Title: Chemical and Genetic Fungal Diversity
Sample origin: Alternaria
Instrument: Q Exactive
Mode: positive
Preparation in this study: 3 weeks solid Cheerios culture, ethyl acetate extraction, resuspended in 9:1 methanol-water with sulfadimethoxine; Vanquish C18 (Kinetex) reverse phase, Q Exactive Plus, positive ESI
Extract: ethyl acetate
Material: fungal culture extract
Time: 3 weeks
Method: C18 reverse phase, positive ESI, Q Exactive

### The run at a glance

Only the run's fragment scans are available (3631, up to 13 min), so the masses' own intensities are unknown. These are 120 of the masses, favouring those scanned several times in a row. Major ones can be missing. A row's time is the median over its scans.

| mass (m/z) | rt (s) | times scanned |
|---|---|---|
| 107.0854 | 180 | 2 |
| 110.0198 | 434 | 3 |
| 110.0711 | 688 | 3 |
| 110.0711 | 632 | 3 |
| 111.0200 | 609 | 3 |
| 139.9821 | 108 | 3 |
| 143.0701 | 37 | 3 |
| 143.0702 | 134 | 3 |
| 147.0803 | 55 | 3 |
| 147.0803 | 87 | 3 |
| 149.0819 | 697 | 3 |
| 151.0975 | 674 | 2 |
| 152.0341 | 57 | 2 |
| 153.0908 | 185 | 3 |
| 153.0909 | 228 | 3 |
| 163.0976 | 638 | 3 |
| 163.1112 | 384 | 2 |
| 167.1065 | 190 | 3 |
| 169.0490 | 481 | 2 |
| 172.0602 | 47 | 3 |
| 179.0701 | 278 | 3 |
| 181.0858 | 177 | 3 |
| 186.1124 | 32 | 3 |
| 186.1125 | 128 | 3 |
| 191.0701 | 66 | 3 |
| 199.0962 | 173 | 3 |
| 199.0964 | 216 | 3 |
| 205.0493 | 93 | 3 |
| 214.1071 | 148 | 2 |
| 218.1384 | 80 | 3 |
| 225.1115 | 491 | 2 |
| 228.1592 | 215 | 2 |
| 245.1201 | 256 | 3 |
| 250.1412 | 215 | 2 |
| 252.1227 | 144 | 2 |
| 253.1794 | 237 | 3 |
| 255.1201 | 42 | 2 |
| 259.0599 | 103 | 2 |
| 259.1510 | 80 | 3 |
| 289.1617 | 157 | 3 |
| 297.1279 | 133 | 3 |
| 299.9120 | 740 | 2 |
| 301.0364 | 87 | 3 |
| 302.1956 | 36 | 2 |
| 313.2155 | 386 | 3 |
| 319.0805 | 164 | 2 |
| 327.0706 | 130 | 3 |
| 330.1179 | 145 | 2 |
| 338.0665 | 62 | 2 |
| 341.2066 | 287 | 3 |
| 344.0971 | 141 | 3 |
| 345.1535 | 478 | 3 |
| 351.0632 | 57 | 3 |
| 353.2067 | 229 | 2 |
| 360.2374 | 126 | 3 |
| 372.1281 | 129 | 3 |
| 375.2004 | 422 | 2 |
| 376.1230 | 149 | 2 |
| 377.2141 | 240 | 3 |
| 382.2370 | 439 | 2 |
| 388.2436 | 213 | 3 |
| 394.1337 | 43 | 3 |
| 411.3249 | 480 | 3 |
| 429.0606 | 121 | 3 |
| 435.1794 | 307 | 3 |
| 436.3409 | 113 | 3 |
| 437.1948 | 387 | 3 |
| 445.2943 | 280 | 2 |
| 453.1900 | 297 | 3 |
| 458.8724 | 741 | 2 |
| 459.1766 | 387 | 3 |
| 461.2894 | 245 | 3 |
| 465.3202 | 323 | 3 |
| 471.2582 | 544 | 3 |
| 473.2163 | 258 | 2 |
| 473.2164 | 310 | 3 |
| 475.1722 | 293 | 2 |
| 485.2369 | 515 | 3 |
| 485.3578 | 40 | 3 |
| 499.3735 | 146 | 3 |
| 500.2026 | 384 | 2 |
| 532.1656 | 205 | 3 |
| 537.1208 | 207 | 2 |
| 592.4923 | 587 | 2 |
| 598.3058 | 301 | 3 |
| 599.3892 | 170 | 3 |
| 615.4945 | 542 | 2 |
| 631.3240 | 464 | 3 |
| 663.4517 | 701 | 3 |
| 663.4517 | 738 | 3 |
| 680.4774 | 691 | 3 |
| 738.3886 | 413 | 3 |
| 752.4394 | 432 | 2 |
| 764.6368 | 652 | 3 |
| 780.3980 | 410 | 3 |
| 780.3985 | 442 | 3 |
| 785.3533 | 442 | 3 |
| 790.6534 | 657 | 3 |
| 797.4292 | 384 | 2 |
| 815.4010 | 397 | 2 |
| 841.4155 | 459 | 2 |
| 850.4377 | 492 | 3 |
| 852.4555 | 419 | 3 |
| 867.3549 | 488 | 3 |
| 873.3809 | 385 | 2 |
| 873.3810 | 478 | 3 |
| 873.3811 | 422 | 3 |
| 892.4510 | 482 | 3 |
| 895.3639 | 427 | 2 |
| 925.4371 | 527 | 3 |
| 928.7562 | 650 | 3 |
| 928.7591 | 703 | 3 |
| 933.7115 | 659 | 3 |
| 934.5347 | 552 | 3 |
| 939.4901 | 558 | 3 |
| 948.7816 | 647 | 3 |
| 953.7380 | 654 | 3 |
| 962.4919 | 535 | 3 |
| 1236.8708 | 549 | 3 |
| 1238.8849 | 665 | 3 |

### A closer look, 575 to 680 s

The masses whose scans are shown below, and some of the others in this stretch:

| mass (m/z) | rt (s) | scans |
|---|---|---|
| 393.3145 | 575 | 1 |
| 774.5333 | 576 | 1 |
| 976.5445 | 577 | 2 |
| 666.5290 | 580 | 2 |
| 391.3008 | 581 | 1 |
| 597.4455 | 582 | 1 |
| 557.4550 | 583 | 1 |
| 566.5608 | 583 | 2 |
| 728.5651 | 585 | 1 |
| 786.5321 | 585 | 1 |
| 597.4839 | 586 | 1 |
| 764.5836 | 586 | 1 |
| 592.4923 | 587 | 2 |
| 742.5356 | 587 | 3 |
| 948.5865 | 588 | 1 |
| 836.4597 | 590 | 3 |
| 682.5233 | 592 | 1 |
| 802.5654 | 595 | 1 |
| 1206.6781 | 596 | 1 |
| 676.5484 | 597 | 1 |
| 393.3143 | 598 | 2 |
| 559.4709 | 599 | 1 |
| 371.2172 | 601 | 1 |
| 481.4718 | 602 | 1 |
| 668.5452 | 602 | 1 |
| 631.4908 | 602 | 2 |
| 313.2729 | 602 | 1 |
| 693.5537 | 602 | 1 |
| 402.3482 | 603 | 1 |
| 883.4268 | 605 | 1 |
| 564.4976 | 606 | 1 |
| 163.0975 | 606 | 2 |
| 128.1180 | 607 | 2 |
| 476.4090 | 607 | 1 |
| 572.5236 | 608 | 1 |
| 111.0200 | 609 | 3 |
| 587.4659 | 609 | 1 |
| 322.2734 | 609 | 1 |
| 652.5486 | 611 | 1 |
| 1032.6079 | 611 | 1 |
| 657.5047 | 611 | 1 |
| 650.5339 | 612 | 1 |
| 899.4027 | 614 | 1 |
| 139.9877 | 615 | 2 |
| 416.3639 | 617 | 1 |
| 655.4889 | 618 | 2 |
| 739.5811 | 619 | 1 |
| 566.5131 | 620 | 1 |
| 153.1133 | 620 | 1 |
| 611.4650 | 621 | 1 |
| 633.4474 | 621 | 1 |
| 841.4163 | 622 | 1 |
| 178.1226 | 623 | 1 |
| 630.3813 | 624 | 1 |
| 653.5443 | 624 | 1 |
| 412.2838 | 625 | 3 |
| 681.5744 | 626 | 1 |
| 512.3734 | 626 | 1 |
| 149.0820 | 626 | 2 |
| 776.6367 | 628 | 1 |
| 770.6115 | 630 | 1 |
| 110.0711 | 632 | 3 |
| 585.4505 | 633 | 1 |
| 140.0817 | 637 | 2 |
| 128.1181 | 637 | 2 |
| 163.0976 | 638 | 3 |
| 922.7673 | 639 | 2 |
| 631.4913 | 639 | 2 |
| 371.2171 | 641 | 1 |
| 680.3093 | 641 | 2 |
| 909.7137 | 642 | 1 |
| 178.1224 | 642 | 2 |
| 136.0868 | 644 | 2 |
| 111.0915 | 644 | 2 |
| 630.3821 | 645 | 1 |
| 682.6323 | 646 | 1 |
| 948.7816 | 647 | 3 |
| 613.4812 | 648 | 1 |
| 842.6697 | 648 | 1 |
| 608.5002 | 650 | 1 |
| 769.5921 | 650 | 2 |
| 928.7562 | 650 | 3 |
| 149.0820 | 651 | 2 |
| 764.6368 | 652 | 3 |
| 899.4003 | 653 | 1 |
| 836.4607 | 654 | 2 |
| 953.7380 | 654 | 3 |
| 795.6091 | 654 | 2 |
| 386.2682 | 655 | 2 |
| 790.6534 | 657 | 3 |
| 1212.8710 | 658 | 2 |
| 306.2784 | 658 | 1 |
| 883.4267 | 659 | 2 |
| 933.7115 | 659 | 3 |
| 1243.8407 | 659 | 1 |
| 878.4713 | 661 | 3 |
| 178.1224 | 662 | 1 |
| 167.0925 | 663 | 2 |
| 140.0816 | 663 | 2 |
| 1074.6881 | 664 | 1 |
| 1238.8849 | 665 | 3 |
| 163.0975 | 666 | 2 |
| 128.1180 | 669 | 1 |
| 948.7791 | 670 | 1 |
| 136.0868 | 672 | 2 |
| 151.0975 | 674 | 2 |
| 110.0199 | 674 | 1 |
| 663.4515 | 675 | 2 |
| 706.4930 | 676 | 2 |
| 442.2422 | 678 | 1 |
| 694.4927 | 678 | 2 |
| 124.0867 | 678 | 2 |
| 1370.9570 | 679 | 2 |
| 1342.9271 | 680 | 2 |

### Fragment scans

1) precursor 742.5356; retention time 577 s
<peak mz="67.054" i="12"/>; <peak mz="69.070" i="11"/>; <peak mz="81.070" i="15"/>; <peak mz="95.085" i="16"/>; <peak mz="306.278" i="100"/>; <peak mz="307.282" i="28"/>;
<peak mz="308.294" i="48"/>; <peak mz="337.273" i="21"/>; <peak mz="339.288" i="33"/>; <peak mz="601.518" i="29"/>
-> [M+H]+ of C41H76NO8P; a weak lead is LNAPE 18:1/N-18:2, CCCCCC=CCC=CCCCCCCCC(=O)NCCOP(=O)(O)OCC(O)COC(=O)CCCCCCCC=CCCCCCCCC or something close to it. Likely class: Glycerophospholipids.
Peaks:
67.054: C5H7+
69.070: C5H9+
81.070: C6H9+
95.085: C7H11+
306.278: C20H36NO+
308.294: C20H38NO+
337.273: C21H37O3+
339.288: C21H39O3+
601.518: C39H69O4+

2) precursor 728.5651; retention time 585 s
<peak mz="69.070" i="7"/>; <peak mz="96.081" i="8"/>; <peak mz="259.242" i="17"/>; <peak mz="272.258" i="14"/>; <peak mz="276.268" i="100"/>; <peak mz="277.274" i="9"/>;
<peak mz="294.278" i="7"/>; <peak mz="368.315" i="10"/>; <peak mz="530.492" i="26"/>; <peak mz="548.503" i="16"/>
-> [M+H]+ of HexCer 35:2;O3, C41H77NO9.
Peaks:
69.070: C5H9+
96.081: C6H10N+
259.242: C19H31+
272.258: C16H34NO2+
276.268: C19H34N+
294.278: C19H36NO+
368.315: C22H42NO3+
530.492: C35H64NO2+
548.503: C35H66NO3+

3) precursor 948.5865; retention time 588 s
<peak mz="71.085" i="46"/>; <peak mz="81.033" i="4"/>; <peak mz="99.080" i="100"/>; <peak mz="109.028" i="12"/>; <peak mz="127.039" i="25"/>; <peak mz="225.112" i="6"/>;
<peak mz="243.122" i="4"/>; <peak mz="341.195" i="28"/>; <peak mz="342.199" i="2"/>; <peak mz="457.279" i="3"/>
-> Ion C48H86NO17+, likely [M+NH4]+ of C48H82O17; structure open. Likely class: Saccharolipids.
Peaks:
71.085: C5H11+
81.033: C5H5O+
99.080: C6H11O+
109.028: C6H5O2+
127.039: C6H7O3+
225.112: C12H17O4+
243.122: C12H19O5+
341.195: C18H29O6+

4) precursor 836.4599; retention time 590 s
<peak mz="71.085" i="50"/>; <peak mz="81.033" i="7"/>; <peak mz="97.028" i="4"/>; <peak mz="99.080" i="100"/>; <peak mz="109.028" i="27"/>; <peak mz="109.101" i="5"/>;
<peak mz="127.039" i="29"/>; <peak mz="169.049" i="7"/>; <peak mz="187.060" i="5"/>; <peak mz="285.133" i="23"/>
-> Small ions: 169.049 C8H9O4+, 127.039 C6H7O3+, 109.028 C6H5O2+, 99.080 C6H11O+, 81.033 C5H5O+, 71.085 C5H11+. Formula: undetermined. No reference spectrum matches.

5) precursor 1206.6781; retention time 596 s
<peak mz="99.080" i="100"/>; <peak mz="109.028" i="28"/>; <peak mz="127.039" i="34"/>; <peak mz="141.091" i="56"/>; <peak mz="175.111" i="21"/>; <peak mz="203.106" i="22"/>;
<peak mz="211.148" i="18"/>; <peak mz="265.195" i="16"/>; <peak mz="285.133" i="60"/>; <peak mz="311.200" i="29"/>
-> Small ions: 141.091 C8H13O2+, 127.039 C6H7O3+, 109.028 C6H5O2+, 99.080 C6H11O+. Formula: undetermined. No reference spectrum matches.

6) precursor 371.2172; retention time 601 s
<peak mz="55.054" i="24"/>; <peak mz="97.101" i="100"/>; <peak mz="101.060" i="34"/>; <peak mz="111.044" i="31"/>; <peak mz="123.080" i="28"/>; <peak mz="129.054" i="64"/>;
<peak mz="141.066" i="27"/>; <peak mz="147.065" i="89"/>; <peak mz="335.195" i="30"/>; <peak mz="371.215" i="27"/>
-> Formula candidates: C18H31N2O6+ 0.70. The first would be C18H30N2O6 as [M+H]+. Assuming C18H31N2O6+: peaks explained: 335.195 C18H27N2O4+, 147.065 C6H11O4+, 141.066 C6H9N2O2+, 129.054 C6H9O3+, 123.080 C8H11O+, 111.044 C6H7O2+, 101.060 C5H9O2+, 97.101 C7H13+, 55.054 C4H7+. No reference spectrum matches.

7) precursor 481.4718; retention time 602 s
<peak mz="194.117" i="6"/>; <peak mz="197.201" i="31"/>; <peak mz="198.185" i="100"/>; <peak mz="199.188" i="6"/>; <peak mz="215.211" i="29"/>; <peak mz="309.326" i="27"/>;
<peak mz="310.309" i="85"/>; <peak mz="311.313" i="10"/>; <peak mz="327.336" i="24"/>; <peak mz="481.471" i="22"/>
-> Formula only (level 4): C30H60N2O2, [M+H]+.
Peaks:
197.201: C12H25N2+
198.185: C12H24NO+
215.211: C12H27N2O+
309.326: C20H41N2+
310.309: C20H40NO+
327.336: C20H43N2O+
481.471: precursor

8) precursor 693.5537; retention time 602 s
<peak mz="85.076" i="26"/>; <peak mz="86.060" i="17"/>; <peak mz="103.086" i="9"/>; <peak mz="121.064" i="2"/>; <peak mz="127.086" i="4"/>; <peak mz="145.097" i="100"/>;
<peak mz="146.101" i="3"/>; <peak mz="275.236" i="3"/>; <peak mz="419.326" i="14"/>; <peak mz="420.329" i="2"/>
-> Small ions: 145.097 C6H13N2O2+, 103.086 C4H11N2O+, 86.060 C4H8NO+, 85.076 C4H9N2+. Formula candidates: C44H73N2O4+ 0.18. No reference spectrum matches.

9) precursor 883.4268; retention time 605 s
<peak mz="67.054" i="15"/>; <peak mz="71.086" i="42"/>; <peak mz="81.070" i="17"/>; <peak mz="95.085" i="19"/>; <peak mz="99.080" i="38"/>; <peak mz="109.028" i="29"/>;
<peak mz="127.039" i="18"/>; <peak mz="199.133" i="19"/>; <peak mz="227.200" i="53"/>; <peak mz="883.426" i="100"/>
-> Ion C42H68NaO18+, likely [M+Na]+ of C42H68O18; structure open. This ion alone may not settle the call.
Peaks:
67.054: C5H7+
71.086: C5H11+
81.070: C6H9+
95.085: C7H11+
99.080: C6H11O+
109.028: C6H5O2+
127.039: C6H7O3+
199.133: C11H19O3+
227.200: C14H27O2+
883.426: precursor

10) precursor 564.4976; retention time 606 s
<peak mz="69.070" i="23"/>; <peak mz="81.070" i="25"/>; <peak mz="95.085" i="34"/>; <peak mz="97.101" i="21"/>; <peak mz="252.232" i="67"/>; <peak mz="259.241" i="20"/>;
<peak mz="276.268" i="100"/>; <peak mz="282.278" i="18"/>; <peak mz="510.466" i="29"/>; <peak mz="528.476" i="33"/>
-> The ion is C35H66NO4+.
Peaks:
69.070: C5H9+
81.070: C6H9+
95.085: C7H11+
97.101: C7H13+
252.232: C16H30NO+
259.241: C19H31+
276.268: C19H34N+
282.278: C18H36NO+
510.466: C35H60NO+ (loss of 3 H2O)
528.476: C35H62NO2+ (loss of 2 H2O)

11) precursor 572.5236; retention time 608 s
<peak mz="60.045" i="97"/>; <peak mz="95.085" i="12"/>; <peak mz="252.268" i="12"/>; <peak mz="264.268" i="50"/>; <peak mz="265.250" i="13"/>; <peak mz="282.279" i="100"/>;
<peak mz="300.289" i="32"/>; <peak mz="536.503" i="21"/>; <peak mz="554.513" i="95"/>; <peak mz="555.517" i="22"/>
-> Ion C34H70NO5+, likely [M+H]+ of C34H69NO5; structure open.
Peaks:
60.045: C2H6NO+
95.085: C7H11+
252.268: C17H34N+
264.268: C18H34N+
282.279: C18H36NO+
300.289: C18H38NO2+
536.503: C34H66NO3+ (loss of 2 H2O)
554.513: C34H68NO4+ (loss of H2O)

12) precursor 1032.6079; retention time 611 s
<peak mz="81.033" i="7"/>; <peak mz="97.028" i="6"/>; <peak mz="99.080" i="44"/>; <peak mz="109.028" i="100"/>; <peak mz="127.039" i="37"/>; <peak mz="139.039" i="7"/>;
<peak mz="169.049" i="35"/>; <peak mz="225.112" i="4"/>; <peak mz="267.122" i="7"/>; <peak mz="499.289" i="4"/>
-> Tentative composition C52H90NO19+.
Peaks:
81.033: C5H5O+
97.028: C5H5O2+
99.080: C6H11O+
109.028: C6H5O2+
127.039: C6H7O3+
139.039: C7H7O3+
169.049: C8H9O4+
267.122: C14H19O5+
499.289: C26H43O9+

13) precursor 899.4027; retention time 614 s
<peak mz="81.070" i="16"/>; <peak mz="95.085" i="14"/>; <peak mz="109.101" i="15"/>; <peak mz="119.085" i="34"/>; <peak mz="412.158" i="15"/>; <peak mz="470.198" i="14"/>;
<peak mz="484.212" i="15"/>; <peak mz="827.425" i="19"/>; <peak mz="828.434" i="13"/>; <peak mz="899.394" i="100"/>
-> Small ions: 119.085 C9H11+, 109.101 C8H13+, 95.085 C7H11+, 81.070 C6H9+. Formula: undetermined. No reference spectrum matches.

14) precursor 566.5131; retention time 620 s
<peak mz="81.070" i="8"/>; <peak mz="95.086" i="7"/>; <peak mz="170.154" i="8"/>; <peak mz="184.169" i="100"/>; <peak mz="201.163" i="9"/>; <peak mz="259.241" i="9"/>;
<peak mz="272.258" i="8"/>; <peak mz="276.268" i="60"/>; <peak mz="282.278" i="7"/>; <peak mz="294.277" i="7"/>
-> Probably Cer 35:2;O3, C35H67NO4, as [M+H]+.
Peaks:
81.070: C6H9+
95.086: C7H11+
170.154: C10H20NO+
184.169: C11H22NO+
201.163: C15H21+
259.241: C19H31+
272.258: C16H34NO2+
276.268: C19H34N+
282.278: C18H36NO+

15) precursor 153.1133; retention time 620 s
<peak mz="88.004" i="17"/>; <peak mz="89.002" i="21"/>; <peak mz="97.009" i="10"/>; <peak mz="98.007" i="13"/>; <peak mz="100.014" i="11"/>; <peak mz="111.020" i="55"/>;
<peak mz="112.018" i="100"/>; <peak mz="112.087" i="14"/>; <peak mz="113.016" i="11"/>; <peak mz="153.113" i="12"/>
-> The ion is C7H13N4+. This scan alone may not settle the call. Some main peaks are unassigned, so the spectrum may be mixed.

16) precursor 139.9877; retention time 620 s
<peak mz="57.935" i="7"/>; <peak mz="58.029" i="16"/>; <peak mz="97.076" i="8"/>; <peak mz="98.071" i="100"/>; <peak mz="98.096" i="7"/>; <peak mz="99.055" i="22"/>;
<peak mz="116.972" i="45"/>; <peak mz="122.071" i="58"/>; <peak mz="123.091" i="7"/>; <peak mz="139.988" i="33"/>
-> Formula: undetermined. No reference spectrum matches.

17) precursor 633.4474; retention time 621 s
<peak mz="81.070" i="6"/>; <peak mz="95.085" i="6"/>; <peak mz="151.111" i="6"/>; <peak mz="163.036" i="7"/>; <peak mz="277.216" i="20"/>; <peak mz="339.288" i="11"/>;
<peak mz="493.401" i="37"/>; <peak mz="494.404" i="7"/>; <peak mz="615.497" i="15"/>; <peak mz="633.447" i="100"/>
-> Ion C39H62NaO5+, likely [M+Na]+ of C39H62O5; structure open. This scan alone may not settle the call.
Peaks:
81.070: C6H9+
95.085: C7H11+
151.111: C10H15O+
163.036: C7H8NaO3+
277.216: C18H29O2+
339.288: C21H39O3+
493.401: C32H54NaO2+
633.447: precursor

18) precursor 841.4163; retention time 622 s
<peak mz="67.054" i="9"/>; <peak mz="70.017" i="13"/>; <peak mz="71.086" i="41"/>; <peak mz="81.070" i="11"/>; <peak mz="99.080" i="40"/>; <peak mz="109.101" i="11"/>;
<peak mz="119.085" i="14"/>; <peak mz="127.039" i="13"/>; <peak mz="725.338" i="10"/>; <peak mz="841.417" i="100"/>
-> Small ions: 127.039 C6H7O3+, 119.085 C9H11+, 109.101 C8H13+, 99.080 C6H11O+, 81.070 C6H9+, 71.086 C5H11+, 67.054 C5H7+. Formula: undetermined. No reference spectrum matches.

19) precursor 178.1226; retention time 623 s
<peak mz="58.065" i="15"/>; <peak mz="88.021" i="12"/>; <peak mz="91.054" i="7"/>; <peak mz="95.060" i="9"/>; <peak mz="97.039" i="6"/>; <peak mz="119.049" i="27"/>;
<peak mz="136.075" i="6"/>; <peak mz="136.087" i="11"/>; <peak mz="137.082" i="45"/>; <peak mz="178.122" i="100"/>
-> Tentative composition C11H16NO+.

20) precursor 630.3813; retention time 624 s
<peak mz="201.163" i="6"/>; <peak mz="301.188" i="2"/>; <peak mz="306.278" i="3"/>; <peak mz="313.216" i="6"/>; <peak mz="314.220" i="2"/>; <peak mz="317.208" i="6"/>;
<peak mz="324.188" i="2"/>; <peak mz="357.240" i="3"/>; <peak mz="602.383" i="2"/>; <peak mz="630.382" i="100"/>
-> Ion C31H53N5NaO7+, likely [M+Na]+ of C31H53N5O7; structure open. This scan alone may not settle the call.
Peaks:
201.163: C15H21+
301.188: C16H26N2NaO2+
306.278: C20H36NO+
313.216: C21H29O2+
317.208: C18H30NaO3+
357.240: C21H34NaO3+
630.382: precursor

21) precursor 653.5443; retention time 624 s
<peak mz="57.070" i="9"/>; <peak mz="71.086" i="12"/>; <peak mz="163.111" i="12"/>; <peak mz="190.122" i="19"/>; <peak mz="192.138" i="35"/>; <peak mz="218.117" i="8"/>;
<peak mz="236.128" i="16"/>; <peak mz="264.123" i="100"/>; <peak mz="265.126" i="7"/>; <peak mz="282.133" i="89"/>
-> Tentative composition C38H73N2O6+. This spectrum alone may not be enough to confirm it.
Peaks:
57.070: C4H9+
71.086: C5H11+
163.111: C11H15O+
190.122: C12H16NO+
192.138: C12H18NO+
218.117: C13H16NO2+
236.128: C13H18NO3+
264.123: C14H18NO4+
282.133: C14H20NO5+

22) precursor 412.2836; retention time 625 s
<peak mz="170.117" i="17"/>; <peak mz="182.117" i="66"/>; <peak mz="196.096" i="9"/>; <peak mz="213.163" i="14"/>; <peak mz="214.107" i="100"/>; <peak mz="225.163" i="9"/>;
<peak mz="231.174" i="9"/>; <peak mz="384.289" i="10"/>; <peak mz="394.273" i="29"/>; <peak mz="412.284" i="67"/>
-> The ion is C26H38NO3+. Likely class: Prenol lipids.
Peaks:
170.117: C9H16NO2+
182.117: C10H16NO2+
196.096: C10H14NO3+
213.163: C16H21+
225.163: C17H21+
231.174: C16H23O+
384.289: C25H38NO2+ (loss of CO)
394.273: C26H36NO2+ (loss of H2O)
412.284: precursor

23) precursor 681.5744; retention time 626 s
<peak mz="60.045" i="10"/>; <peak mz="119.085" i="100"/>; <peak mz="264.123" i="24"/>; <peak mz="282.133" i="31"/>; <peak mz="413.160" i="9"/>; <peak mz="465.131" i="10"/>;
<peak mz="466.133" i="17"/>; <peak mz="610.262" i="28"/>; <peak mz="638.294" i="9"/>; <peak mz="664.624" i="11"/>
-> Small ions: 119.085 C9H11+, 60.045 C2H6NO+. Formula: undetermined. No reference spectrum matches.

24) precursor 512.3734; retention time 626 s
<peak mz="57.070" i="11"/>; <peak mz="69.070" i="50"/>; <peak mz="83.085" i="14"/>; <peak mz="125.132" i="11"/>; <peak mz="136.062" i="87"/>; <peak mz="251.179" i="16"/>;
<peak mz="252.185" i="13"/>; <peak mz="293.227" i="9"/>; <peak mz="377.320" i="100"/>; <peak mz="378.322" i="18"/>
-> Small ions: 136.062 C5H6N5+, 125.132 C9H17+, 83.085 C6H11+, 69.070 C5H9+, 57.070 C4H9+. Commonly read as 136.062 (protonated adenine), though other structures fit. Formula: undetermined. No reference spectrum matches.

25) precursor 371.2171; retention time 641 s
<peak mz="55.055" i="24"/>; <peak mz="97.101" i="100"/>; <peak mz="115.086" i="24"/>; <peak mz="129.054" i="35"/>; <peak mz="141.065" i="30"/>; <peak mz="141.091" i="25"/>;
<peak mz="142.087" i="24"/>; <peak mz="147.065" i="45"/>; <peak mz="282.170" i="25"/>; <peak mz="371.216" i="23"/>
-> Tentative composition C18H31N2O6+. This ion alone may not settle the call.
Peaks:
55.055: C4H7+
97.101: C7H13+
115.086: C5H11N2O+
129.054: C6H9O3+
141.065: C6H9N2O2+
141.091: C8H13O2+
142.087: C7H12NO2+
147.065: C6H11O4+
282.170: C15H24NO4+ (loss of C3H7NO2)
371.216: precursor

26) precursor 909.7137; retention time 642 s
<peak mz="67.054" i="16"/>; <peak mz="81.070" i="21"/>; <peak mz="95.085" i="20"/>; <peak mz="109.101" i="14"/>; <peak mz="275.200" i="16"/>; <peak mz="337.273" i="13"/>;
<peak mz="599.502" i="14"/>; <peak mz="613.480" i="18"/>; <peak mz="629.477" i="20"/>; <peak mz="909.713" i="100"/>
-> Tentative composition C55H98NaO8+.
Peaks:
67.054: C5H7+
81.070: C6H9+
95.085: C7H11+
109.101: C8H13+
275.200: C18H27O2+
337.273: C21H37O3+
629.477: C39H65O6+
909.713: precursor

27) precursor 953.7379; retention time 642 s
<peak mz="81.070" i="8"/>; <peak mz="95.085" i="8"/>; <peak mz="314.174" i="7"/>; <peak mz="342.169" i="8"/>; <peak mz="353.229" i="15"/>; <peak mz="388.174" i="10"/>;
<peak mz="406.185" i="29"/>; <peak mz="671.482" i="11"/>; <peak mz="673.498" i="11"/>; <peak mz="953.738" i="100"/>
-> Tentative composition C57H102NaO9+.

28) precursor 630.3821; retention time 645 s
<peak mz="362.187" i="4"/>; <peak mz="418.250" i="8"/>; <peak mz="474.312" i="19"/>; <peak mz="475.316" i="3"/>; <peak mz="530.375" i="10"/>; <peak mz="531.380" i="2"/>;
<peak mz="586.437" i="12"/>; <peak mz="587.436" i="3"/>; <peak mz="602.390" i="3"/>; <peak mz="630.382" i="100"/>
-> Ion C31H53N5NaO7+, likely [M+Na]+ of C31H53N5O7; structure open.

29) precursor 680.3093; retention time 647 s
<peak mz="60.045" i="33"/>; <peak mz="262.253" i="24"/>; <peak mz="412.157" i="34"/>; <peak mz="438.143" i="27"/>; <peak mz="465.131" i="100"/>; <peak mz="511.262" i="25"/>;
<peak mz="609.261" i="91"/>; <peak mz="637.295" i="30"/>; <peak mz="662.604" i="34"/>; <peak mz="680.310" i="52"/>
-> Small ions: 60.045 C2H6NO+. Formula: undetermined. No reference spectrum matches.

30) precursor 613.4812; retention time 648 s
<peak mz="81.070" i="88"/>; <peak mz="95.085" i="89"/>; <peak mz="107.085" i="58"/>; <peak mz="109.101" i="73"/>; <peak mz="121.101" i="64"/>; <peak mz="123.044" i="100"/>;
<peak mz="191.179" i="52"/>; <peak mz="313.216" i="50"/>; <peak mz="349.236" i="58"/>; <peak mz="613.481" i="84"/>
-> Tentative composition C37H66NaO5+. This ion alone may not settle the call.
Peaks:
81.070: C6H9+
95.085: C7H11+
107.085: C8H11+
109.101: C8H13+
121.101: C9H13+
123.044: C7H7O2+
191.179: C14H23+
313.216: C21H29O2+
349.236: C21H33O4+
613.481: precursor

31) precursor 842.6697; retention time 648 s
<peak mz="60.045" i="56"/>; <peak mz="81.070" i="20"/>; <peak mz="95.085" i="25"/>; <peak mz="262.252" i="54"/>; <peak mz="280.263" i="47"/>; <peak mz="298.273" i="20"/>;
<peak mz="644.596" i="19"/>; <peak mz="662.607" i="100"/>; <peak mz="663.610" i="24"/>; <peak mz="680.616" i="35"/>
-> Probably HexCer 42:2;O4, C48H91NO10, as [M+H]+.
Peaks:
60.045: C2H6NO+
81.070: C6H9+
95.085: C7H11+
262.252: C18H32N+
280.263: C18H34NO+
298.273: C18H36NO2+
644.596: C42H78NO3+
662.607: C42H80NO4+
680.616: C42H82NO5+

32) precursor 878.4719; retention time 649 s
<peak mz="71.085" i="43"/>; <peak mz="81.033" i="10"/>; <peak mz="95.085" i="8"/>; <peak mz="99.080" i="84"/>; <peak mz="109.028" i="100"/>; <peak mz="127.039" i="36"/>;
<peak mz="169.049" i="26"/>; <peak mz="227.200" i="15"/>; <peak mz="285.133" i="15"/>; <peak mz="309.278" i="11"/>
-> Ion C42H72NO18+, likely [M+NH4]+ of C42H68O18; structure open.
Peaks:
71.085: C5H11+
81.033: C5H5O+
95.085: C7H11+
99.080: C6H11O+
109.028: C6H5O2+
127.039: C6H7O3+
169.049: C8H9O4+
227.200: C14H27O2+
285.133: C14H21O6+
309.278: C20H37O2+

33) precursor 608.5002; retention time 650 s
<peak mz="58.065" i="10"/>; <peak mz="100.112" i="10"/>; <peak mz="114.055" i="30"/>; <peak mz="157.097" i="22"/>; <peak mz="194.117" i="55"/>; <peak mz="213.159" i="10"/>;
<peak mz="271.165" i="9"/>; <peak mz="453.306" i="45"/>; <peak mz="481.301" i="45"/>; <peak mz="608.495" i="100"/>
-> Small ions: 157.097 C7H13N2O2+, 114.055 C5H8NO2+, 100.112 C6H14N+, 58.065 C3H8N+. Formula: undetermined. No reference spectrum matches.

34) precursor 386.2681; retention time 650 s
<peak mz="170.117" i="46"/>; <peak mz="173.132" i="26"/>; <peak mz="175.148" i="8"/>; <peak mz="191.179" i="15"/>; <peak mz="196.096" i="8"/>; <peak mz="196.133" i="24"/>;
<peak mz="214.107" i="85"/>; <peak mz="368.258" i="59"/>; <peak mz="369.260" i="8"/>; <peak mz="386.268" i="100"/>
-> Ion C24H36NO3+, likely [M+H]+ of C24H35NO3; structure open.
Peaks:
170.117: C9H16NO2+
173.132: C13H17+
175.148: C13H19+
191.179: C14H23+
196.096: C10H14NO3+
196.133: C11H18NO2+
368.258: C24H34NO2+ (loss of H2O)
386.268: precursor

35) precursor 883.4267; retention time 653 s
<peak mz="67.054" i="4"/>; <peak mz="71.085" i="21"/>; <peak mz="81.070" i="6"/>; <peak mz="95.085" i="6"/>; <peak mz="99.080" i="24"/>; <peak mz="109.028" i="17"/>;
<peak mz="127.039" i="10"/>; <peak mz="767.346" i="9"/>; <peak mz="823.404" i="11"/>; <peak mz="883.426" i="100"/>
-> Ion C42H68NaO18+, likely [M+Na]+ of C42H68O18; structure open.
Peaks:
67.054: C5H7+
71.085: C5H11+
81.070: C6H9+
95.085: C7H11+
99.080: C6H11O+
109.028: C6H5O2+
127.039: C6H7O3+
767.346: C36H56NaO16+
823.404: C40H64NaO16+ (loss of C2H4O2)
883.426: precursor

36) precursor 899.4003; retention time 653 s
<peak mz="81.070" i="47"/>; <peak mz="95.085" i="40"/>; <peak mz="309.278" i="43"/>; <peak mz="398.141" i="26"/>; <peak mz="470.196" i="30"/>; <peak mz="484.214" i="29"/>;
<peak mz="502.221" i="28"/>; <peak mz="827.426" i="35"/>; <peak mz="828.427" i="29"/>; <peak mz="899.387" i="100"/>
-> Ion C42H68KO18+, likely [M+K]+ of C42H68O18; structure open. This ion alone may not settle the call.
Peaks:
81.070: C6H9+
95.085: C7H11+
309.278: C20H37O2+

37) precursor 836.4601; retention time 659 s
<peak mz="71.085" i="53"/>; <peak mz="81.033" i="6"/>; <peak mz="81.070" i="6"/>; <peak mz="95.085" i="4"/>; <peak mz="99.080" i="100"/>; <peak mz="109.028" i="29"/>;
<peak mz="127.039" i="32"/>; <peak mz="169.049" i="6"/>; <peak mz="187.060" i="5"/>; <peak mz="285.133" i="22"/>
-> Small ions: 127.039 C6H7O3+, 109.028 C6H5O2+, 99.080 C6H11O+, 81.070 C6H9+, 81.033 C5H5O+, 71.085 C5H11+. Formula: undetermined. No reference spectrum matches.

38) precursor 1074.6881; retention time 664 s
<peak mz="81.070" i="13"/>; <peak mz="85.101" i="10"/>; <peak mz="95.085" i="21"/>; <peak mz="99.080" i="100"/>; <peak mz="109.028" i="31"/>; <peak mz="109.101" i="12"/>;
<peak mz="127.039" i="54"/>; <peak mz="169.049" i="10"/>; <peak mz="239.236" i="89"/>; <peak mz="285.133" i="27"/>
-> Small ions: 169.049 C8H9O4+, 127.039 C6H7O3+, 109.101 C8H13+, 109.028 C6H5O2+, 99.080 C6H11O+, 95.085 C7H11+, 85.101 C6H13+, 81.070 C6H9+. Formula: undetermined. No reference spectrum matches.

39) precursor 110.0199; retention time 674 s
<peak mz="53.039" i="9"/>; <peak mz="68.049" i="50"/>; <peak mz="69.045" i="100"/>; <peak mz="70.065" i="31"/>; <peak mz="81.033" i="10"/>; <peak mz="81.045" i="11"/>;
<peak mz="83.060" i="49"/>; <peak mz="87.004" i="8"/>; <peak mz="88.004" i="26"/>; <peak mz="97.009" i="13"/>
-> Formula: undetermined. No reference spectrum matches.

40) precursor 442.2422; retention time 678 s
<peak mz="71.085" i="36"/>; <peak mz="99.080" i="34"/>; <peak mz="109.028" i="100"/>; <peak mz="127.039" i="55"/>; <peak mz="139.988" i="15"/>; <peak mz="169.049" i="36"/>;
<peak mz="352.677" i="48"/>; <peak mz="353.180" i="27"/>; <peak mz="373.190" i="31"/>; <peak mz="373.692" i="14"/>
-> Small ions: 127.039 C6H7O3+, 109.028 C6H5O2+, 99.080 C6H11O+, 71.085 C5H11+. Formula: undetermined. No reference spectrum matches.

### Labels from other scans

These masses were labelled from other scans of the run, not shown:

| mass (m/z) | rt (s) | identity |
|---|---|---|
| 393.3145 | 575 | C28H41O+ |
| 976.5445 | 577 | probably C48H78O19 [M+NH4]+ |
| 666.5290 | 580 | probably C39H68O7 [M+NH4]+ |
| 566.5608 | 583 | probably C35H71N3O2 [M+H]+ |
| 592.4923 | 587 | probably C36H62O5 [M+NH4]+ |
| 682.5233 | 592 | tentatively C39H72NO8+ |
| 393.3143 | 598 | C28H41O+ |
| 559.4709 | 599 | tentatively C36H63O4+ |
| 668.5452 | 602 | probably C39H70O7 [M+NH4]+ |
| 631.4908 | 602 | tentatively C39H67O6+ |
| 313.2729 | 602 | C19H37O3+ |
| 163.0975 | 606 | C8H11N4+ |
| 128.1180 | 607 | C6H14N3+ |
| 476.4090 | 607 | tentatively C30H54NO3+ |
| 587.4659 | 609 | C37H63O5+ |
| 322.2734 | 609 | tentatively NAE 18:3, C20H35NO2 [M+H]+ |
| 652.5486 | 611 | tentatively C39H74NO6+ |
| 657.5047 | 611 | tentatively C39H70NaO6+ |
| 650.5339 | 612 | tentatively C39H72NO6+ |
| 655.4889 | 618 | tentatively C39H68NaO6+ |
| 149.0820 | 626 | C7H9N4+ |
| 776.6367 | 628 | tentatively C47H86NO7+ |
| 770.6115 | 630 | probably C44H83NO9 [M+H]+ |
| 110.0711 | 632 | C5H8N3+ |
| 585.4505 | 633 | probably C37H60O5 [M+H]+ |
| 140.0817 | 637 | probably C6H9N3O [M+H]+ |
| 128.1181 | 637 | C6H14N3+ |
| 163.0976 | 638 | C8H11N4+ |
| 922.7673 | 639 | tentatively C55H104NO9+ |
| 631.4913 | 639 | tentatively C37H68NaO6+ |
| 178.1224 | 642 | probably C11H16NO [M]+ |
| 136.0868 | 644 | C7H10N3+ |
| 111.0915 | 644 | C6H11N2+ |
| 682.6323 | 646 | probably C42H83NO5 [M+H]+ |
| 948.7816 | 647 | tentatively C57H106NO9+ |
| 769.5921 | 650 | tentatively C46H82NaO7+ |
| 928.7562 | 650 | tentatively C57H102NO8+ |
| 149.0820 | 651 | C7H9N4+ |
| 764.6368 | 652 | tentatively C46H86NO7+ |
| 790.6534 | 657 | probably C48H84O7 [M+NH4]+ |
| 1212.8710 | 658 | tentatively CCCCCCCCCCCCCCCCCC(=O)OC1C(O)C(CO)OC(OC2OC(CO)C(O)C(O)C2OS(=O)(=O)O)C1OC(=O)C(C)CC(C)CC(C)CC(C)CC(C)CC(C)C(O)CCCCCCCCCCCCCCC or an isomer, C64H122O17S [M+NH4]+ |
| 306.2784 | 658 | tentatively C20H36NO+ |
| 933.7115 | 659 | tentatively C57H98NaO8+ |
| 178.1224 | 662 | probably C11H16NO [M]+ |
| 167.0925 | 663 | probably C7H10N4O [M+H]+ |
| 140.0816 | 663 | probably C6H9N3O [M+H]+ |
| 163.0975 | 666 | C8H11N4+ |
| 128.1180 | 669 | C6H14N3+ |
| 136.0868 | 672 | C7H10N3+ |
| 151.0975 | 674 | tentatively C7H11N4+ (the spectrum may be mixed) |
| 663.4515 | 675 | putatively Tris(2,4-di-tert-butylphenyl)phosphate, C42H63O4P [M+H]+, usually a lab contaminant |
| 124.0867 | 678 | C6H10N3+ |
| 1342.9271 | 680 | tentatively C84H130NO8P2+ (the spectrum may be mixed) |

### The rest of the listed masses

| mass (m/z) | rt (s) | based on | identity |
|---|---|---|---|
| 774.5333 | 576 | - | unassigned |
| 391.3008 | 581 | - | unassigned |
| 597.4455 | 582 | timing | probably [M+Na]+ of the molecule that gives 592.4923 (C36H62O5) |
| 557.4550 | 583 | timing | probably [M+H-H2O]+ of the molecule that gives 592.4923 (C36H62O5) |
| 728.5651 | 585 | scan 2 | HexCer 35:2;O3, C41H77NO9 [M+H]+ |
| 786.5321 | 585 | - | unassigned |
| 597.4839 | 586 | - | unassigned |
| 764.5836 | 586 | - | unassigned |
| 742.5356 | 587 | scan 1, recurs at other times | tentatively LNAPE 18:1/N-18:2 or an isomer, C41H76NO8P [M+H]+ (perhaps background, or a peak's tail) |
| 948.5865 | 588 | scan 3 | probably C48H82O17 [M+NH4]+ |
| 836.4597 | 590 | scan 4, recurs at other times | unassigned (perhaps background, or a peak's tail) |
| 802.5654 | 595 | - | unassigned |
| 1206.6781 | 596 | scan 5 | unassigned |
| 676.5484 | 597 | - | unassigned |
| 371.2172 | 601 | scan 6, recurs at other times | unassigned (perhaps background, or a peak's tail) |
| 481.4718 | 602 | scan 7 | probably C30H60N2O2 [M+H]+ |
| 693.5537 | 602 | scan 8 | unassigned |
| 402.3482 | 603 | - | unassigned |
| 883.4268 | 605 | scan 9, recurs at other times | probably C42H68O18 [M+Na]+ (perhaps background, or a peak's tail) |
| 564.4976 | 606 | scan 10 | C35H66NO4+ |
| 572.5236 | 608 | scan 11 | probably C34H69NO5 [M+H]+ |
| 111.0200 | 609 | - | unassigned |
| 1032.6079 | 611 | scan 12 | tentatively C52H90NO19+ |
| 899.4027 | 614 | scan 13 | unassigned |
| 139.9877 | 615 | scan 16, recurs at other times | unassigned (perhaps background, or a peak's tail) |
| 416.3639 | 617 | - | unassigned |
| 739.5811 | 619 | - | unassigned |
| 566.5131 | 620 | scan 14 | likely Cer 35:2;O3, C35H67NO4 [M+H]+ |
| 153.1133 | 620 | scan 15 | probably C7H13N4+ (the spectrum may be mixed) |
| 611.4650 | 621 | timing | probably [M+H]+ of the molecule that gives 633.4474 (C39H62O5) |
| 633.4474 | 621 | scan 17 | probably C39H62O5 [M+Na]+ |
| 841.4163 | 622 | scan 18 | unassigned |
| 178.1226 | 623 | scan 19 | tentatively C11H16NO+ |
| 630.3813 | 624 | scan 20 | probably C31H53N5O7 [M+Na]+ |
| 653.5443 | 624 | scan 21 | tentatively C38H73N2O6+ |
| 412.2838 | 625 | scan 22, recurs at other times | C26H38NO3+ (perhaps background, or a peak's tail) |
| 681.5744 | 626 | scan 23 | unassigned |
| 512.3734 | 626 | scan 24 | unassigned |
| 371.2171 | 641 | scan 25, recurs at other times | tentatively C18H31N2O6+ (perhaps background, or a peak's tail) |
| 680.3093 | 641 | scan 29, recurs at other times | unassigned (perhaps background, or a peak's tail) |
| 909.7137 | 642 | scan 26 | tentatively C55H98NaO8+ |
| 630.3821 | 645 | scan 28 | probably C31H53N5O7 [M+Na]+ |
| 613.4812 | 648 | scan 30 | tentatively C37H66NaO5+ |
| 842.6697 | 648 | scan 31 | likely HexCer 42:2;O4, C48H91NO10 [M+H]+ |
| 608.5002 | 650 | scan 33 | unassigned |
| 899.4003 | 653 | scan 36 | probably C42H68O18 [M+K]+ |
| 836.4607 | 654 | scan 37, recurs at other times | unassigned (perhaps background, or a peak's tail) |
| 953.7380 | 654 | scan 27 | tentatively C57H102NaO9+ |
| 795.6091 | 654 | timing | probably [M+Na]+ of the molecule that gives 790.6534 (C48H84O7) |
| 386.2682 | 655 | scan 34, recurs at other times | probably C24H35NO3 [M+H]+ (perhaps background, or a peak's tail) |
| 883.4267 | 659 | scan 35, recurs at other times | probably C42H68O18 [M+Na]+ (perhaps background, or a peak's tail) |
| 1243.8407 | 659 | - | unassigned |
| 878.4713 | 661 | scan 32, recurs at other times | probably C42H68O18 [M+NH4]+ (perhaps background, or a peak's tail) |
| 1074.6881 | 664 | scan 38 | unassigned |
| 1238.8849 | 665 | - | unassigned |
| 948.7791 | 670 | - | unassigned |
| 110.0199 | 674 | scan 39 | unassigned |
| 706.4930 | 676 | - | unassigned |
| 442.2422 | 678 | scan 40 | unassigned |
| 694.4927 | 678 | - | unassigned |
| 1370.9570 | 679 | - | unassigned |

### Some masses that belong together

- At 587 s, 3 masses probably come from one molecule, C36H62O5: 592.4923 [M+NH4]+, 597.4455 [M+Na]+ and 557.4550 [M+H-H2O]+.
- At 621 s, 2 masses probably come from one molecule, C39H62O5: 633.4474 [M+Na]+ and 611.4650 [M+H]+.
- At 657 s, 2 masses probably come from one molecule, C48H84O7: 790.6534 [M+NH4]+ and 795.6091 [M+Na]+.